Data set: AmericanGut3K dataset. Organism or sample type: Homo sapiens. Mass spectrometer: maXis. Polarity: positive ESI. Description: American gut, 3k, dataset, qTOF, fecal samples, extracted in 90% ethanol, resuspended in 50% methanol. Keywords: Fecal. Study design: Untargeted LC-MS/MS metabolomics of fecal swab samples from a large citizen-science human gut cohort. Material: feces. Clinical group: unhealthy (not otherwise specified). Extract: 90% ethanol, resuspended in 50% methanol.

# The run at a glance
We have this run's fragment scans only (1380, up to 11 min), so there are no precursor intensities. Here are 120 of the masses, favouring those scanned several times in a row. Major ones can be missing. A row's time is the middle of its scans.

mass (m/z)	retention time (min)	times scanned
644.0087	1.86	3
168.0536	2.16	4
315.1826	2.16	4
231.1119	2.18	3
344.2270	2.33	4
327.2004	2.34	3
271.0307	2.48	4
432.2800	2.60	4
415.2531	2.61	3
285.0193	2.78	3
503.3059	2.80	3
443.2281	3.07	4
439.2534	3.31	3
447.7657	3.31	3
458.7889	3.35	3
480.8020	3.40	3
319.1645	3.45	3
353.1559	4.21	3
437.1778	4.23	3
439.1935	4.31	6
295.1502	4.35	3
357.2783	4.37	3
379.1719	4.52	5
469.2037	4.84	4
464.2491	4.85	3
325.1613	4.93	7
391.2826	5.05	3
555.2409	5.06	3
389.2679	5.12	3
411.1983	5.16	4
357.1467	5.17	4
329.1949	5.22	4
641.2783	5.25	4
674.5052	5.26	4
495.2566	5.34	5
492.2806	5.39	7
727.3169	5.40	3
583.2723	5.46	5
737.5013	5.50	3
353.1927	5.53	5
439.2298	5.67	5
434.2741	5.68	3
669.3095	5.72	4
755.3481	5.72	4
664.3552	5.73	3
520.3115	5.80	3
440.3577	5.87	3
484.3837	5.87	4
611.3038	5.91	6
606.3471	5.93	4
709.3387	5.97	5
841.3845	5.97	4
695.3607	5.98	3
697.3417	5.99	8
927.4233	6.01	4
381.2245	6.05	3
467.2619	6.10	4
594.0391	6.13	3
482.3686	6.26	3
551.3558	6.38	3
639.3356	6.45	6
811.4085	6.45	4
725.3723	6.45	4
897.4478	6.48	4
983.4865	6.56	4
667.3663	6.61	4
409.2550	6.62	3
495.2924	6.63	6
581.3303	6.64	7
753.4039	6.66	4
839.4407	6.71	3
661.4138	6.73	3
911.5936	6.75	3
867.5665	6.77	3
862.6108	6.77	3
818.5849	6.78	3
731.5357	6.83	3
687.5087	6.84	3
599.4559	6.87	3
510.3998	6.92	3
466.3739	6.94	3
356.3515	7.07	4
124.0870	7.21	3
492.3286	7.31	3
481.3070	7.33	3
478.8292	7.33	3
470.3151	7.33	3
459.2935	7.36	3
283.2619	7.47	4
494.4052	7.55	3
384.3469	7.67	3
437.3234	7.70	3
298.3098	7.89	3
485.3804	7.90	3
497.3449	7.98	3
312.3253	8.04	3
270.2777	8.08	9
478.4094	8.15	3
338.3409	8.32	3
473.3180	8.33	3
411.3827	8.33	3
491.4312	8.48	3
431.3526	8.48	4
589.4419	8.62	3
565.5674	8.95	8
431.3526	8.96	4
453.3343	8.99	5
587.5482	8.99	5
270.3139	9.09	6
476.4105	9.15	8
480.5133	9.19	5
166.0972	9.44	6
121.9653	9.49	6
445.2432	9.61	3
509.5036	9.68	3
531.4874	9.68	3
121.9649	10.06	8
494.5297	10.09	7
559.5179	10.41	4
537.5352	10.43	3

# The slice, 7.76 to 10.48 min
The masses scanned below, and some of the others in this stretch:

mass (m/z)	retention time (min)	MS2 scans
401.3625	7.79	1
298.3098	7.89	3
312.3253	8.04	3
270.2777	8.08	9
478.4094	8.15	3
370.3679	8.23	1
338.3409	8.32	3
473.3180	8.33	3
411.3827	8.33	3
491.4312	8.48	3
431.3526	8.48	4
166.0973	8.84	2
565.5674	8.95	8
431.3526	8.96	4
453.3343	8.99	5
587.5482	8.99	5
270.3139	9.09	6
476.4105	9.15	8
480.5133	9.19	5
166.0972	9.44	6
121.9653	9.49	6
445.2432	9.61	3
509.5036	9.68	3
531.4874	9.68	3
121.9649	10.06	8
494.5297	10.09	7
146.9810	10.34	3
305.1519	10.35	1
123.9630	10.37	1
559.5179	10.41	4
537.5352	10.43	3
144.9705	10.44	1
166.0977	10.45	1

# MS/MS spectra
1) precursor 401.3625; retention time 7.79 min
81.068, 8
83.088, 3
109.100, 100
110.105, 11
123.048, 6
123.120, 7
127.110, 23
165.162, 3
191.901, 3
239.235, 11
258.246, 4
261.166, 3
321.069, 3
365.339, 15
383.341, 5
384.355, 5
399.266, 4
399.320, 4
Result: The ion is C24H49O4+. This ion alone may not settle the call.
Assigned peaks: 365.339: C24H45O2+ loss of 2 H2O; 109.100: C8H13+

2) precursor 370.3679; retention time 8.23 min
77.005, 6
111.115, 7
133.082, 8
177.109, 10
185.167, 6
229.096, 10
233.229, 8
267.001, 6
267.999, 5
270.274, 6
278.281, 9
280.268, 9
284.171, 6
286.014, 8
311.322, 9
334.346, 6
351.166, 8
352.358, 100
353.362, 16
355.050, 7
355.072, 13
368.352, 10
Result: The ion is C23H48NO2+.
Assigned peaks: 352.358: C23H46NO+ loss of H2O; 334.346: C23H44N+ loss of 2 H2O

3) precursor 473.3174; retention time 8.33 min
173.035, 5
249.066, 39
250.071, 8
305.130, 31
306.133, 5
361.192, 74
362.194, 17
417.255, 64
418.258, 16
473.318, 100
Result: Ion C29H46O3P+, likely [M+H]+ of C29H45O3P; structure open.
Ranked candidates for C29H45O3P [M+H]+: 0.25 CC(C)(C)c1ccc(OP(C)(=O)Oc2ccc(C(C)(C)C)cc2C(C)(C)C)c(C(C)(C)C)c1; 0.14 bis(2,4-ditert-butylphenyl) methyl phosphite, COP(Oc1ccc(C(C)(C)C)cc1C(C)(C)C)Oc1ccc(C(C)(C)C)cc1C(C)(C)C; 0.11 Cc1cc(C(C)(C)C)c(OP(O)Oc2ccc(C(C)(C)C)cc2C(C)(C)C)c(C(C)(C)C)c1; 0.50 not listed
Assigned peaks: 473.318: C29H46O3P+ (precursor); 417.255: C25H38O3P+ loss of C4H8; 361.192: C21H30O3P+; 305.130: C17H22O3P+; 249.066: C13H14O3P+; 173.035: C7H10O3P+

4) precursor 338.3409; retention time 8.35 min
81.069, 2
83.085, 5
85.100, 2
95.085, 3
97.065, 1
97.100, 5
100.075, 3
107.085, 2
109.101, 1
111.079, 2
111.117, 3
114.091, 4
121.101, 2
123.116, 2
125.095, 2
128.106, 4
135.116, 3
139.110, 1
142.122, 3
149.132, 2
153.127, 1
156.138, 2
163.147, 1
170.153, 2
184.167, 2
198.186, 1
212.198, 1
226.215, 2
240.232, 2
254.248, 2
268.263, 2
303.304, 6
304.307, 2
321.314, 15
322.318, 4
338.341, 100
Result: Lipid FA 22:1 amide (C22H43NO, [M+H]+), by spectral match.
Assigned peaks: 338.341: C22H44NO+ (precursor); 321.314: C22H41O+ loss of NH3; 303.304: C22H39+ loss of H2O + NH3; 268.263: C17H34NO+ loss of C5H10; 254.248: C16H32NO+ loss of C6H12; 240.232: C15H30NO+ loss of C7H14; 226.215: C14H28NO+; 198.186: C12H24NO+; 170.153: C10H20NO+; 163.147: C12H19+; 156.138: C9H18NO+; 153.127: C10H17O+; 149.132: C11H17+; 142.122: C8H16NO+; 135.116: C10H15+; 128.106: C7H14NO+; 125.095: C8H13O+; 123.116: C9H15+; 121.101: C9H13+; 114.091: C6H12NO+; 111.117: C8H15+; 109.101: C8H13+; 107.085: C8H11+; 100.075: C5H10NO+; 97.065: C6H9O+; 95.085: C7H11+; 83.085: C6H11+; 81.069: C6H9+

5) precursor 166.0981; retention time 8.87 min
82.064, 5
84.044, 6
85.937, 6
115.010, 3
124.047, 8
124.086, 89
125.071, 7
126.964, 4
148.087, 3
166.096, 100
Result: Ion C8H12N3O+, likely [M+H]+ of C8H11N3O; structure open.
Ranked candidates for C8H11N3O [M+H]+: 0.05 N-(4,6-dimethylpyrimidin-2-yl)acetamide, CC(=O)Nc1nc(C)cc(C)n1; 0.05 N-(2,5-dimethylpyrimidin-4-yl)acetamide, CC(=O)Nc1nc(C)ncc1C (in silico); 0.90 not listed
Assigned peaks: 166.096: C8H12N3O+ (precursor); 125.071: C6H9N2O+ loss of C2H3N; 124.086: C6H10N3+ loss of C2H2O; 84.044: C4H6NO+ loss of C4H6N2

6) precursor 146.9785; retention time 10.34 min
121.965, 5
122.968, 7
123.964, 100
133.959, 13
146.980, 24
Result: Likely inorganic or metal-containing ion.

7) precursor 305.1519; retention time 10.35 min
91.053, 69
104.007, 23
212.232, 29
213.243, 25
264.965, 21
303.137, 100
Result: Candidate ion formulas, none certain: C21H21O2+, score 0.11. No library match.

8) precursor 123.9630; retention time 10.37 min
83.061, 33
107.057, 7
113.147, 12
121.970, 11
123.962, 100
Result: Likely inorganic or metal-containing ion. This scan alone may not settle the call.

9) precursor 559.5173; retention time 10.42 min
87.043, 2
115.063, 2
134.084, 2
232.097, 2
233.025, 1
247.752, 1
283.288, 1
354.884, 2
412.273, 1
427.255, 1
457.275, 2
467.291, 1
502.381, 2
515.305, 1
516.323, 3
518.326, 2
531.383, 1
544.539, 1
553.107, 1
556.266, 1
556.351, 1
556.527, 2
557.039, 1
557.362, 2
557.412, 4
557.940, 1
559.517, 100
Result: The ion is C34H68N2NaO2+. This ion alone may not settle the call.

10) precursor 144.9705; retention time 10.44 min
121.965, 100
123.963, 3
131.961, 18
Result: Likely inorganic or metal-containing ion.

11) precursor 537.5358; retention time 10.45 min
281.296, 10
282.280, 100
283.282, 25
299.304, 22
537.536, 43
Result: [M+H]+ of C34H68N2O2; a weak lead is N-[2-(hexadecanoylamino)ethyl]hexadecanamide, CCCCCCCCCCCCCCCC(=O)NCCNC(=O)CCCCCCCCCCCCCCC or something close to it.
Assigned peaks: 537.536: C34H69N2O2+ (precursor); 299.304: C18H39N2O+; 282.280: C18H36NO+; 281.296: C18H37N2+

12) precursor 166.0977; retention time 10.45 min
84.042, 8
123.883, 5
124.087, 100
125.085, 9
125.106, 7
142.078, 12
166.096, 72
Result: Ion C8H12N3O+, likely [M+H]+ of C8H11N3O; structure open. This scan alone may not settle the call.
Assigned peaks: 166.096: C8H12N3O+ (precursor); 124.087: C6H10N3+ loss of C2H2O

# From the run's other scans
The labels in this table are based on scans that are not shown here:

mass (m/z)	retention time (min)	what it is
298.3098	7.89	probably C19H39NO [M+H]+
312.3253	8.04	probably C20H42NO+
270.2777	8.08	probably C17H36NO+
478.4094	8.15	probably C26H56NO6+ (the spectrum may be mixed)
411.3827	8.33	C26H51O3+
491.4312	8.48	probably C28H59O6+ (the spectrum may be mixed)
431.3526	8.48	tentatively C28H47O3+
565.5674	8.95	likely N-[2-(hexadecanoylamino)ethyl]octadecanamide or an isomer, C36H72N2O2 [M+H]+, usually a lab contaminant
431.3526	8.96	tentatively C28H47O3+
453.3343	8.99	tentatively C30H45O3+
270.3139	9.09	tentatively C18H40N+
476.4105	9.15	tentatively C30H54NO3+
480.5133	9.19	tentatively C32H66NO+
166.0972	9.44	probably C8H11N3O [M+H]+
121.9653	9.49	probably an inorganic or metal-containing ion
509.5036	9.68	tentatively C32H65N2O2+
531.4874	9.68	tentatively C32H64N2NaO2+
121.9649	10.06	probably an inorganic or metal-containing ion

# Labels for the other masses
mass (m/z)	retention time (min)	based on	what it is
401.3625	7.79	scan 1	probably C24H49O4+
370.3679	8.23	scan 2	C23H48NO2+
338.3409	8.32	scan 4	putatively FA 22:1 amide, C22H43NO [M+H]+, usually a lab contaminant
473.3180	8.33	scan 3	probably C29H45O3P [M+H]+
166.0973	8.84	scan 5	probably C8H11N3O [M+H]+
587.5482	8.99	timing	probably [M+Na]+ of the molecule that gives 565.5674 (likely N-[2-(hexadecanoylamino)ethyl]octadecanamide or an isomer), usually a lab contaminant
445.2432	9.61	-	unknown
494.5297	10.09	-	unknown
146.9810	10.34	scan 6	probably an inorganic or metal-containing ion
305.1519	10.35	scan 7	unknown
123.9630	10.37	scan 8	probably an inorganic or metal-containing ion
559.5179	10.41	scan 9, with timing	probably [M+Na]+ of the molecule that gives 537.5352 (tentatively N-[2-(hexadecanoylamino)ethyl]hexadecanamide or an isomer), usually a lab contaminant
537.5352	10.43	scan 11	tentatively N-[2-(hexadecanoylamino)ethyl]hexadecanamide or an isomer, C34H68N2O2 [M+H]+, usually a lab contaminant
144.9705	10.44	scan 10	probably an inorganic or metal-containing ion
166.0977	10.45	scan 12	probably C8H11N3O [M+H]+

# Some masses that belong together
- At 8.95 min, 2 masses probably come from one molecule, likely N-[2-(hexadecanoylamino)ethyl]octadecanamide or an isomer (C36H72N2O2), usually a lab contaminant: 565.5674 [M+H]+ and 587.5482 [M+Na]+.
- At 10.43 min, 2 masses probably come from one molecule, tentatively N-[2-(hexadecanoylamino)ethyl]hexadecanamide or an isomer (C34H68N2O2), usually a lab contaminant: 537.5352 [M+H]+ and 559.5179 [M+Na]+.